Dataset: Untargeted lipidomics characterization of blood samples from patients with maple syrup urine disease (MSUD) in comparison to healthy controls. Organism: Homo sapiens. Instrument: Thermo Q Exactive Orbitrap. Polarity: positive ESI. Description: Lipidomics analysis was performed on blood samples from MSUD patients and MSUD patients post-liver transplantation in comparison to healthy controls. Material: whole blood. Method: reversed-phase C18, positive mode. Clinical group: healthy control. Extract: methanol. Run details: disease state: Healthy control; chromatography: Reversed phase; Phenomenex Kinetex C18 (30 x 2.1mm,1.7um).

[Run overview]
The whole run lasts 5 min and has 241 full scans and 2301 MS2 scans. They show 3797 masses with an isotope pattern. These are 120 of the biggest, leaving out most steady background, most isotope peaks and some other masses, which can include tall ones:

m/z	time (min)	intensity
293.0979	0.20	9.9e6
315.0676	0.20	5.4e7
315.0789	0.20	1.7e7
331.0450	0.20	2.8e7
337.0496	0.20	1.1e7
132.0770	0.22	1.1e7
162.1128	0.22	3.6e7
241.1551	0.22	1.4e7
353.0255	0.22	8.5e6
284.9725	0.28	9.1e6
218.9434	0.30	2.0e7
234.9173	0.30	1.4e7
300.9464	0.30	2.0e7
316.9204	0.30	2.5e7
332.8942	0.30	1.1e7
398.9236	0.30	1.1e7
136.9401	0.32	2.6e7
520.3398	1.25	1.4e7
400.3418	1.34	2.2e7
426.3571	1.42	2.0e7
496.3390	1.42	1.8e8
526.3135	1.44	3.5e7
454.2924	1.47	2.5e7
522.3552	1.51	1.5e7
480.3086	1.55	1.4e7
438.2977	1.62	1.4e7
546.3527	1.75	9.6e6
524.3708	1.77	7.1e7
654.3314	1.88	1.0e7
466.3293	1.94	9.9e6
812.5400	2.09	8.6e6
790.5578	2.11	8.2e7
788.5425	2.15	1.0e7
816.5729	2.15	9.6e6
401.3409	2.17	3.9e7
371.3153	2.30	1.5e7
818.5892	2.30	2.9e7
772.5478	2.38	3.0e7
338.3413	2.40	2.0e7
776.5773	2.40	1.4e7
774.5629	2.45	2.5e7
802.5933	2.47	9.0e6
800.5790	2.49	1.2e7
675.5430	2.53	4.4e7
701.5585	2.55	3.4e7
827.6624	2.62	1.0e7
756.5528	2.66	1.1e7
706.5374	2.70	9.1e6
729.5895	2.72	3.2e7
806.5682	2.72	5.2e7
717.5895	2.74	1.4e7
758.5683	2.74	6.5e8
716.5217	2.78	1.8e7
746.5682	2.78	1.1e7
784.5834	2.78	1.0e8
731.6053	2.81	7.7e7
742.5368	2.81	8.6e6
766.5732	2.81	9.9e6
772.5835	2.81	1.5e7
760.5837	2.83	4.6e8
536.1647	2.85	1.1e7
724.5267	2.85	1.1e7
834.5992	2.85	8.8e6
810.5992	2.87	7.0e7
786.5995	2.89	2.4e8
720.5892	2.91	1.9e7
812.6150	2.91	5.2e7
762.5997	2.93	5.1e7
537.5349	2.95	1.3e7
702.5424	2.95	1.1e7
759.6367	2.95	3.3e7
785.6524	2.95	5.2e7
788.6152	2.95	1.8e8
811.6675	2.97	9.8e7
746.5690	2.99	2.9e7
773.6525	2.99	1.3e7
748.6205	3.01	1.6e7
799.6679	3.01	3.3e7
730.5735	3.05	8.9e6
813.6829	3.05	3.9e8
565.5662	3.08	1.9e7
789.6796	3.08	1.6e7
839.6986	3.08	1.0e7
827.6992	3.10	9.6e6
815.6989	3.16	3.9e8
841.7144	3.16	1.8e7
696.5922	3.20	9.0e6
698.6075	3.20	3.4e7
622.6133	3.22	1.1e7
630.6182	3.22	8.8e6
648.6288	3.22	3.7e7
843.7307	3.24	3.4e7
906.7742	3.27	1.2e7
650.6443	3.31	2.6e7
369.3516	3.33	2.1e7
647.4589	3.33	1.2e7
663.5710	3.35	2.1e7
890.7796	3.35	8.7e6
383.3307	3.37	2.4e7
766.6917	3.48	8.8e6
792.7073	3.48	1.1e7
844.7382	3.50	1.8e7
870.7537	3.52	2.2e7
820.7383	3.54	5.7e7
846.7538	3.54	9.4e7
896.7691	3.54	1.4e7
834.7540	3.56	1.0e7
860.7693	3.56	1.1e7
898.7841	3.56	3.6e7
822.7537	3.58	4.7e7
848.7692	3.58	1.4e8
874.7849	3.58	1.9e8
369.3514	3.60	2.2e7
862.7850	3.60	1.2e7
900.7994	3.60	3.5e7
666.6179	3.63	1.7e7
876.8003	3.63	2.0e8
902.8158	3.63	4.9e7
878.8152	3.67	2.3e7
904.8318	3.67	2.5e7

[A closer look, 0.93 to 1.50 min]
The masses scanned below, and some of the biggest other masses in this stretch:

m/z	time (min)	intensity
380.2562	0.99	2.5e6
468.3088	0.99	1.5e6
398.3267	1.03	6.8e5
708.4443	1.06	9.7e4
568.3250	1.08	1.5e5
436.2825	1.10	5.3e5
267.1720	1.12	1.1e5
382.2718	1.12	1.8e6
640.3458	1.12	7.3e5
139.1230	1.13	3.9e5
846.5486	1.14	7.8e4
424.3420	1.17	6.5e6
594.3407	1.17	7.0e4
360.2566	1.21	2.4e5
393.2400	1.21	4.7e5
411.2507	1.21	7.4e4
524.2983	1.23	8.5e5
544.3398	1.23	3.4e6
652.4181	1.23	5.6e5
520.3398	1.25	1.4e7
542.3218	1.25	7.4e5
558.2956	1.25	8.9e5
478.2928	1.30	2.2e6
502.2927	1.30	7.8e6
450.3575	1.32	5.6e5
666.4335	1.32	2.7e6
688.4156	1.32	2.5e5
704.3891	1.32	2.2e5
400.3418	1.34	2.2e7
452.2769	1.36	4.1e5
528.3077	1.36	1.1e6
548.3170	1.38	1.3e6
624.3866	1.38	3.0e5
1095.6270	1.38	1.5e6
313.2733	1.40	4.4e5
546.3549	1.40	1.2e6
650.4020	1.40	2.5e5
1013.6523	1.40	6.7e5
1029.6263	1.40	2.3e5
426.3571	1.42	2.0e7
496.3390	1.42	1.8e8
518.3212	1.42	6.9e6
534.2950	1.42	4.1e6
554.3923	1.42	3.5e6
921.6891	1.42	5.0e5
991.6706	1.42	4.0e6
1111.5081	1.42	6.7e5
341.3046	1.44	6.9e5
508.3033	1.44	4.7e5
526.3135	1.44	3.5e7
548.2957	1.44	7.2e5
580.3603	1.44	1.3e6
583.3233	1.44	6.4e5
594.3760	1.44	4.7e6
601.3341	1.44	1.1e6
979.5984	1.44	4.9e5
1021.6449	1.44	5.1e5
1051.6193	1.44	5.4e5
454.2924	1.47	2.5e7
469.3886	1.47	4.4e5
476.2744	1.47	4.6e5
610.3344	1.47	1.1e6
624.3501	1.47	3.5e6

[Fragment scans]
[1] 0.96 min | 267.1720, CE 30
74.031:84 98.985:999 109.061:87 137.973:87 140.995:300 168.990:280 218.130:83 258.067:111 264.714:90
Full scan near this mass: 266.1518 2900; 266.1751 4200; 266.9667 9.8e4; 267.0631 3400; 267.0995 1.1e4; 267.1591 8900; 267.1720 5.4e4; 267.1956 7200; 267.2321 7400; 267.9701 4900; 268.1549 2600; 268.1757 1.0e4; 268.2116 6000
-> Tentatively Tributyl phosphate, CCCCOP(=O)(OCCCC)OCCCC or a related isomer (C12H27O4P, [M+H]+). Confidence 0.54. The spectrum may be mixed.
Ranked candidates for C12H27O4P [M+H]+: Tributyl phosphate, CCCCOP(=O)(OCCCC)OCCCC (0.31) | Triisobutyl phosphate, CC(C)COP(=O)(OCC(C)C)OCC(C)C (0.04) | something else (0.65)
Fragment ions: 98.985 H4O4P+

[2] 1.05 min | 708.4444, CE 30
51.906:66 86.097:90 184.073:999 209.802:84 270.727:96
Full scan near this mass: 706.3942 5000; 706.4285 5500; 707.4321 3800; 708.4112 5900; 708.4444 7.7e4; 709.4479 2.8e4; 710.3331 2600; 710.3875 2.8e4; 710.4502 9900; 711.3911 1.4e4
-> By mass alone: 86.097 C5H12N+. Formula candidates: C35H67NO11P+, score 0.22. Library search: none.

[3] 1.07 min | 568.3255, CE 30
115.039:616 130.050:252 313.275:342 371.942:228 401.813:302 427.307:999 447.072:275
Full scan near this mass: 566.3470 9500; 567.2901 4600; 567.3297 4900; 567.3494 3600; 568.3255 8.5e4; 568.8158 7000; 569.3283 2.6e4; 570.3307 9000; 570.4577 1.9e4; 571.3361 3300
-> Tentatively the lipid PE 21:1;O2 (C26H50NO10P, [M+H]+). Confidence 0.56.
Fragment ions: 427.307 C24H43O6+ | 313.275 C19H37O3+ | 130.050 C5H8NO3+ | 115.039 C5H7O3+

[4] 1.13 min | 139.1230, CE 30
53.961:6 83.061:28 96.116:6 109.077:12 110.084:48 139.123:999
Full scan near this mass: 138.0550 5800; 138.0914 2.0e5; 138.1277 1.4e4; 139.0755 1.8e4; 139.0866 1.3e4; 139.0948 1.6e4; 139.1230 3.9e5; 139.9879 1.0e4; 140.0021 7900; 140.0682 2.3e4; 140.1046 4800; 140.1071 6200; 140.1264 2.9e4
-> C8H15N2+; most likely C8H14N2 as [M+H]+. No structure assigned. Confidence 0.81.
Fragment ions: 139.123 precursor | 109.077 C6H9N2+ (loss of C2H6) | 83.061 C4H7N2+ (loss of C4H8)

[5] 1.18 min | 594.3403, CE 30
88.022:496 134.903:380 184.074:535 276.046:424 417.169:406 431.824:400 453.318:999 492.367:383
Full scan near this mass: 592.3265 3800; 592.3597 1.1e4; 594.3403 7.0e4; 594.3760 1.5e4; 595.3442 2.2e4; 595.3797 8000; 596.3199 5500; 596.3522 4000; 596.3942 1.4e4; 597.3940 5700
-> Ion formula probably C28H53NO10P+.

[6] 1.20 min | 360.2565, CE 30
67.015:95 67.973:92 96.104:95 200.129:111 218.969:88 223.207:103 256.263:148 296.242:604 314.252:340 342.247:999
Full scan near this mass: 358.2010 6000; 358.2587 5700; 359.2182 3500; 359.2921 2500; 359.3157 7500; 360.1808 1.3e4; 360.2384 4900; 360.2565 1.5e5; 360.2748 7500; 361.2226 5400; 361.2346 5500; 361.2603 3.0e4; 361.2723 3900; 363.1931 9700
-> C19H38NO3S+; most likely C19H37NO3S as [M+H]+. No structure assigned. Confidence 0.91.
Fragment ions: 342.247 C19H36NO2S+ (loss of H2O) | 314.252 C18H36NOS+ (loss of CH2O2) | 296.242 C18H34NS+ (loss of CH2O2 + H2O) | 223.207 C15H27O+ | 200.129 C10H18NO3+

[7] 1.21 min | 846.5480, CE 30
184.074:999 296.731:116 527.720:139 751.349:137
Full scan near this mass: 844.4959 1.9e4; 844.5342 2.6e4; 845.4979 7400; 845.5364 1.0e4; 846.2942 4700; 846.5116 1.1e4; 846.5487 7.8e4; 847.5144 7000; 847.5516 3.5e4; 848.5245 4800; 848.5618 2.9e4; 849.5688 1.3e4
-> Tentatively CCCCCCC=CCCCCCCCC(=O)OC(COC(=O)CCCCC(=O)CC1C(O)CC(O)C1C=CC(O)CCCCC)COP(=O)([O-])OCC[N+](C)(C)C or a related isomer (C44H80NO12P, [M+H]+). Confidence 0.51.
Fragment ions: 184.074 C5H15NO4P+

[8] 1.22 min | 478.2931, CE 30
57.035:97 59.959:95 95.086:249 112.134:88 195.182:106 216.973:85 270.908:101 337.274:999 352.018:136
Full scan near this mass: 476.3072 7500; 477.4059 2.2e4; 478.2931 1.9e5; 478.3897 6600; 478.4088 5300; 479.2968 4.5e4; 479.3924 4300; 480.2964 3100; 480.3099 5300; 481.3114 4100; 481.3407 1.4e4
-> [M+H]+ of LPE 18:2, C23H44NO7P (rule-based lipid annotation).
Fragment ions: 95.086 C7H11+ | 57.035 C3H5O+

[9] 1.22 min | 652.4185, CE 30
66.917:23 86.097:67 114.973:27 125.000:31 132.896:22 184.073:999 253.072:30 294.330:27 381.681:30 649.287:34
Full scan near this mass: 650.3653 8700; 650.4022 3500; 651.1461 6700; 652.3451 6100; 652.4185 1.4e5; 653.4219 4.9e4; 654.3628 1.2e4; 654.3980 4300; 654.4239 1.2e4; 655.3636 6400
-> Composition C32H63NO10P+; not identified further. Confidence 0.99.
Fragment ions: 184.073 C5H15NO4P+ | 86.097 C5H12N+

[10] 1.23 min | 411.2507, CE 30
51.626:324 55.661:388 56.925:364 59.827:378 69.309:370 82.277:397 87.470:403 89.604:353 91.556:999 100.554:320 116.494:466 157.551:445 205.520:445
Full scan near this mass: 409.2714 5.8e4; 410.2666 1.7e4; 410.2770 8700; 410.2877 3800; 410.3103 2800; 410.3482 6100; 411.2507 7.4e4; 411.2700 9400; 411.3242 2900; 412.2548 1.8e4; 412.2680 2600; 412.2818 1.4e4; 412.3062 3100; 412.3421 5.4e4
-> Ion formula probably C19H40O7P+. A better scan would help confirm this. Some main peaks are unassigned, so the spectrum may be mixed.

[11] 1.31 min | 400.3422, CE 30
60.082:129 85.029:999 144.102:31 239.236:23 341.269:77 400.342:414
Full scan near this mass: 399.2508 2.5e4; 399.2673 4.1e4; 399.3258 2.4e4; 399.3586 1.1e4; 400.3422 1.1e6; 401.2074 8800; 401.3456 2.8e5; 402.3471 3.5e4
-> Composition C23H46NO4+; not identified further. Confidence 1.00.
Fragment ions: 400.342 precursor | 85.029 C4H5O2+ | 60.082 C3H10N+

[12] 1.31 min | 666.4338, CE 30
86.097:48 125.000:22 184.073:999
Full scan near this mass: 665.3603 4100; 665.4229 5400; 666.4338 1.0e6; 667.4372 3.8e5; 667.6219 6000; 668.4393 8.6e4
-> Tentatively the lipid PC 25:1;O2 (C33H64NO10P, [M+H]+). Confidence 0.57.
Fragment ions: 184.073 C5H15NO4P+ | 86.097 C5H12N+

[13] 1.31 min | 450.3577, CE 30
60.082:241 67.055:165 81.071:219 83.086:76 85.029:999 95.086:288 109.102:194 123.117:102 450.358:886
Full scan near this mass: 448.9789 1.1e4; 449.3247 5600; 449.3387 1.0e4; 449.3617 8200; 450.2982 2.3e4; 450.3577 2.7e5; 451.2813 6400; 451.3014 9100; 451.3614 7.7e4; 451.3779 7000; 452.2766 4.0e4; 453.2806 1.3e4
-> Composition C27H48NO4+; not identified further. Confidence 1.00.
Fragment ions: 450.358 precursor | 123.117 C9H15+ | 109.102 C8H13+ | 95.086 C7H11+ | 85.029 C4H5O2+ | 83.086 C6H11+ | 81.071 C6H9+ | 67.055 C5H7+ | 60.082 C3H10N+

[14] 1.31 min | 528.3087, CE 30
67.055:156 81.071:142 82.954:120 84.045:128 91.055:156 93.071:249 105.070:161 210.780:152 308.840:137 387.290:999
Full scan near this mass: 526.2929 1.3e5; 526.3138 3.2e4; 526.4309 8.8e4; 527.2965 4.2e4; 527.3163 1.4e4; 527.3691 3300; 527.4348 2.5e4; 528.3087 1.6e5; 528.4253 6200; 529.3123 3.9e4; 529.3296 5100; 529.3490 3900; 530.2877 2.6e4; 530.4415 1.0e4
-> Fragments are those of a lysophosphatidylethanolamine. Mass fits LPE 22:5, C27H46NO7P, as [M+H]+.
Fragment ions: 387.290 C25H39O3+ | 105.070 C8H9+ | 93.071 C7H9+ | 91.055 C7H7+ | 84.045 C4H6NO+ | 81.071 C6H9+ | 67.055 C5H7+

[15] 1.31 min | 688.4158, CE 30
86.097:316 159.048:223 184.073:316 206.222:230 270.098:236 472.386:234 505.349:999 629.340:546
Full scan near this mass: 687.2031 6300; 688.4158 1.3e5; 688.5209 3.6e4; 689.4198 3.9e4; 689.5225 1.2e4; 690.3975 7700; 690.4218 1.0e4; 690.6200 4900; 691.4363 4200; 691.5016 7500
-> Comes out with scan 12, and the two masses fit one molecule, C33H64NO10P, as [M+H]+ there and [M+Na]+ here. Probably PC 25:1;O2, C33H64NO10P, as [M+Na]+. Confidence 0.76.
Fragment ions: 505.349 C30H50O4P+ | 270.098 C12H16NO6+ | 86.097 C5H12N+

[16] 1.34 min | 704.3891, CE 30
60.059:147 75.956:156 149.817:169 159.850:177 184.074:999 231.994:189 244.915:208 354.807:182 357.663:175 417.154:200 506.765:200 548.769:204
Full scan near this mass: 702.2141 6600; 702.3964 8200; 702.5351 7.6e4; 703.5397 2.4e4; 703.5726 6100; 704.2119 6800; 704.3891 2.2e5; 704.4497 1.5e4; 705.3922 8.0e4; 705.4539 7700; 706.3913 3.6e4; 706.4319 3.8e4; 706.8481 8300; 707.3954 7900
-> Comes out with scan 15, and together they fit one molecule, C33H64NO10P, as [M+Na]+ there and [M+K]+ here. The ion is then C33H64KNO10P+.

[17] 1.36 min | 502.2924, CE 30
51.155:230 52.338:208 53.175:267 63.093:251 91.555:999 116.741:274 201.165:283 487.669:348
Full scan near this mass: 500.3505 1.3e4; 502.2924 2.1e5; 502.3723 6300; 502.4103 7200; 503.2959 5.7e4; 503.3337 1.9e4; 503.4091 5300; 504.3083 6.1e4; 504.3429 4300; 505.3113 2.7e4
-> Ion formula probably C25H45NO7P+. Some main peaks are unassigned, so the spectrum may be mixed.

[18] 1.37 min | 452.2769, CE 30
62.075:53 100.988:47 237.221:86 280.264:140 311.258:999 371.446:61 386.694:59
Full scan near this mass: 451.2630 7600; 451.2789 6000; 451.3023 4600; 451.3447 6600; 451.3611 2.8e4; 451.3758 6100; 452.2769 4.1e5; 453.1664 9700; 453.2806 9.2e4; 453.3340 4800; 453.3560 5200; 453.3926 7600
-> lysophosphatidylethanolamine; LPE 16:1; C21H42NO7P; [M+H]+.
Fragment ions: 280.264 C18H34NO+ | 100.988 C3HO4+

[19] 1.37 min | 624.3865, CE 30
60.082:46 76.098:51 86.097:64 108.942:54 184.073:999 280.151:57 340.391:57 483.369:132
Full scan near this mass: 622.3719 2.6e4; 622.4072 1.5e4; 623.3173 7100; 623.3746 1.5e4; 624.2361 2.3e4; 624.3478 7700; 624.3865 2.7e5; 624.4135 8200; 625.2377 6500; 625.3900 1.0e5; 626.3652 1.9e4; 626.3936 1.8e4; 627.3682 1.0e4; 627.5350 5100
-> Composition C30H59NO10P+; not identified further. Confidence 0.99.
Fragment ions: 483.369 C28H51O6+ | 184.073 C5H15NO4P+ | 86.097 C5H12N+ | 60.082 C3H10N+

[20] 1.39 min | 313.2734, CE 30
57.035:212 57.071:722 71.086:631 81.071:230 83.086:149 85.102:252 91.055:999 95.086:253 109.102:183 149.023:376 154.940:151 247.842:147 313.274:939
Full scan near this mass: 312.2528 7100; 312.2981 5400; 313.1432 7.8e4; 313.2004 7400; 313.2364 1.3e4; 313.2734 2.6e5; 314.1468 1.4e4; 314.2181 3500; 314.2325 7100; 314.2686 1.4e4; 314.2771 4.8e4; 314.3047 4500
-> Composition C19H37O3+; not identified further. May be an in-source fragment. Confidence 1.00.
Fragment ions: 313.274 precursor | 109.102 C8H13+ | 95.086 C7H11+ | 91.055 C7H7+ | 85.102 C6H13+ | 83.086 C6H11+ | 81.071 C6H9+ | 71.086 C5H11+ | 57.071 C4H9+ | 57.035 C3H5O+

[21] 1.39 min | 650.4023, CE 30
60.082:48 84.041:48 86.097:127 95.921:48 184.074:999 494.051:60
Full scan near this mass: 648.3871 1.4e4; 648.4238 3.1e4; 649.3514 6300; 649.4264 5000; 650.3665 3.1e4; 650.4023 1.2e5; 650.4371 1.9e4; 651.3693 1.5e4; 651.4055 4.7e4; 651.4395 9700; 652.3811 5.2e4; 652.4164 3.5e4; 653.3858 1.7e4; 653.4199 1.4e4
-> [M]+ of PC 24:2;O2, C32H61NO10P. Confidence 0.92.
Fragment ions: 184.074 C5H15NO4P+ | 86.097 C5H12N+ | 60.082 C3H10N+

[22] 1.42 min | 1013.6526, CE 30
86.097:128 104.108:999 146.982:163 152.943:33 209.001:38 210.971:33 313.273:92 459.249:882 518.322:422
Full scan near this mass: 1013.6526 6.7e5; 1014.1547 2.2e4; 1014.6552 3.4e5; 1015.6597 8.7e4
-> Composition C48H100N2NaO14P2+; not identified further. Confidence 0.99.
Fragment ions: 146.982 C2H5NaO4P+ | 104.108 C5H14NO+ | 86.097 C5H12N+

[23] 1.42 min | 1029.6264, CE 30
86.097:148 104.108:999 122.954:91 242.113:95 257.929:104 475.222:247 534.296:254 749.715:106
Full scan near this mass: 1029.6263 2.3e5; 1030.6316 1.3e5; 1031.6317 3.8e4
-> Appears at about the same time as scan 22, and together they fit one molecule, C48H100N2O14P2, as [M+Na]+ there and [M+K]+ here. So this ion is probably C48H100KN2O14P2+.
Fragment ions: 749.715 C47H93N2O4+ | 104.108 C5H14NO+ | 86.097 C5H12N+

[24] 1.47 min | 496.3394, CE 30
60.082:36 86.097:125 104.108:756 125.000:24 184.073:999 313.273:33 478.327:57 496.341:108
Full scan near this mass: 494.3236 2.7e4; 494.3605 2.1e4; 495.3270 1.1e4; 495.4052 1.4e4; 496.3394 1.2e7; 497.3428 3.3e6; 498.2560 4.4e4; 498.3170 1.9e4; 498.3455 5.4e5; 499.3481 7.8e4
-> Level 3: LPC 16:0 | C24H50NO7P | [M+H]+.
Fragment ions: 496.341 precursor | 184.073 C5H15NO4P+ | 104.108 C5H14NO+ | 86.097 C5H12N+

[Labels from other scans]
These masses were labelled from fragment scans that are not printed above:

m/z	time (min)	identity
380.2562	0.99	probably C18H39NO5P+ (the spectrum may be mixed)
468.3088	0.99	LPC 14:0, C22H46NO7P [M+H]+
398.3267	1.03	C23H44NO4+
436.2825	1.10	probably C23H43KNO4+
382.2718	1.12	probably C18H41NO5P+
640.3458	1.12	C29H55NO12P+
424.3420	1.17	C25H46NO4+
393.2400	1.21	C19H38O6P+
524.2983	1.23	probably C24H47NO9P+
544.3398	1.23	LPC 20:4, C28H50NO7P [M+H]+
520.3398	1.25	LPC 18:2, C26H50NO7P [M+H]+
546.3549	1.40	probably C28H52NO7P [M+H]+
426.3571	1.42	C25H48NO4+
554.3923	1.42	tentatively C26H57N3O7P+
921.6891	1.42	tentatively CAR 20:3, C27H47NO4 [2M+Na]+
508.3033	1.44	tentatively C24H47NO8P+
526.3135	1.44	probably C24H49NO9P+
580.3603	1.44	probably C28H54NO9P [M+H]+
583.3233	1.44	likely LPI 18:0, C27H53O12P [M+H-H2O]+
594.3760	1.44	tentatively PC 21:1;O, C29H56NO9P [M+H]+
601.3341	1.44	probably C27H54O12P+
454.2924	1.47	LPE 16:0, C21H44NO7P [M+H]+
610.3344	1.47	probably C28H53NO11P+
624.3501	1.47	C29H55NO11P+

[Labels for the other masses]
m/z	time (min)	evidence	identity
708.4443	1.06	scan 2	unlabelled
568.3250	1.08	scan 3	tentatively PE 21:1;O2, C26H50NO10P [M+H]+
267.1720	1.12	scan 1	tentatively Tributyl phosphate or an isomer, C12H27O4P [M+H]+ (the spectrum may be mixed), usually a lab contaminant
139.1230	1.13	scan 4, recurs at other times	probably C8H14N2 [M+H]+ (perhaps background, or a peak's tail)
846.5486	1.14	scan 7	tentatively CCCCCCC=CCCCCCCCC(=O)OC(COC(=O)CCCCC(=O)CC1C(O)CC(O)C1C=CC(O)CCCCC)COP(=O)([O-])OCC[N+](C)(C)C or an isomer, C44H80NO12P [M+H]+
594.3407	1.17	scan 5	tentatively C28H53NO10P+
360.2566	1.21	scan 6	probably C19H37NO3S [M+H]+
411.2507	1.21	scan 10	tentatively C19H40O7P+ (the spectrum may be mixed)
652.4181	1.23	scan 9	C32H63NO10P+
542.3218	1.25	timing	probably [M+Na]+ of the molecule that gives 520.3398 (LPC 18:2)
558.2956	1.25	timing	probably [M+K]+ of the molecule that gives 520.3398 (LPC 18:2)
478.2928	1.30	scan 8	LPE 18:2, C23H44NO7P [M+H]+
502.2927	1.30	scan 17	tentatively C25H45NO7P+ (the spectrum may be mixed)
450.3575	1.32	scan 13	C27H48NO4+
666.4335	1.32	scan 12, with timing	probably [M+H]+ of the molecule that gives 688.4156 (likely PC 25:1;O2)
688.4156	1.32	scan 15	likely PC 25:1;O2, C33H64NO10P [M+Na]+
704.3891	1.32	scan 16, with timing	probably [M+K]+ of the molecule that gives 688.4156 (likely PC 25:1;O2)
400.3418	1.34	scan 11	C23H46NO4+
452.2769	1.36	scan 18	LPE 16:1, C21H42NO7P [M+H]+
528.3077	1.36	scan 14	LPE 22:5, C27H46NO7P [M+H]+
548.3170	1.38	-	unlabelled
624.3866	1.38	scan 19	C30H59NO10P+
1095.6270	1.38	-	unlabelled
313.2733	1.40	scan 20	C19H37O3+
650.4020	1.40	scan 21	PC 24:2;O2, C32H61NO10P [M]+
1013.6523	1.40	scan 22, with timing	probably [2M+Na]+ of the molecule that gives 496.3390 (LPC 16:0)
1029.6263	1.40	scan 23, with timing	probably [2M+K]+ of the molecule that gives 496.3390 (LPC 16:0)
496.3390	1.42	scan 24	LPC 16:0, C24H50NO7P [M+H]+
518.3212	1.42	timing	probably [M+Na]+ of the molecule that gives 496.3390 (LPC 16:0)
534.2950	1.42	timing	probably [M+K]+ of the molecule that gives 496.3390 (LPC 16:0)
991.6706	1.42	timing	probably [2M+H]+ of the molecule that gives 496.3390 (LPC 16:0)
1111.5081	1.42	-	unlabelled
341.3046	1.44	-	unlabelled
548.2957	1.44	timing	probably [M+Na]+ of the molecule that gives 526.3135 (C24H48NO9P)
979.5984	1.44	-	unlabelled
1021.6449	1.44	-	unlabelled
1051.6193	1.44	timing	probably [2M+H]+ of the molecule that gives 526.3135 (C24H48NO9P)
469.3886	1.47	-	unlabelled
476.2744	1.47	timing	probably [M+Na]+ of the molecule that gives 454.2924 (LPE 16:0)

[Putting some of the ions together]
- At 1.25 min, 3 masses probably come from one molecule, LPC 18:2 (C26H50NO7P): 520.3398 [M+H]+, 542.3218 [M+Na]+ and 558.2956 [M+K]+.
- At 1.32 min, 3 masses probably come from one molecule, likely PC 25:1;O2 (C33H64NO10P): 688.4156 [M+Na]+, 666.4335 [M+H]+ and 704.3891 [M+K]+.
- At 1.42 min, 6 masses probably come from one molecule, LPC 16:0 (C24H50NO7P): 496.3390 [M+H]+, 518.3212 [M+Na]+, 534.2950 [M+K]+, 991.6706 [2M+H]+, 1013.6523 [2M+Na]+ and 1029.6263 [2M+K]+.
- At 1.44 min, 3 masses probably come from one molecule, C24H48NO9P: 526.3135 [M+H]+, 548.2957 [M+Na]+ and 1051.6193 [2M+H]+.
- At 1.47 min, 2 masses probably come from one molecule, LPE 16:0 (C21H44NO7P): 454.2924 [M+H]+ and 476.2744 [M+Na]+.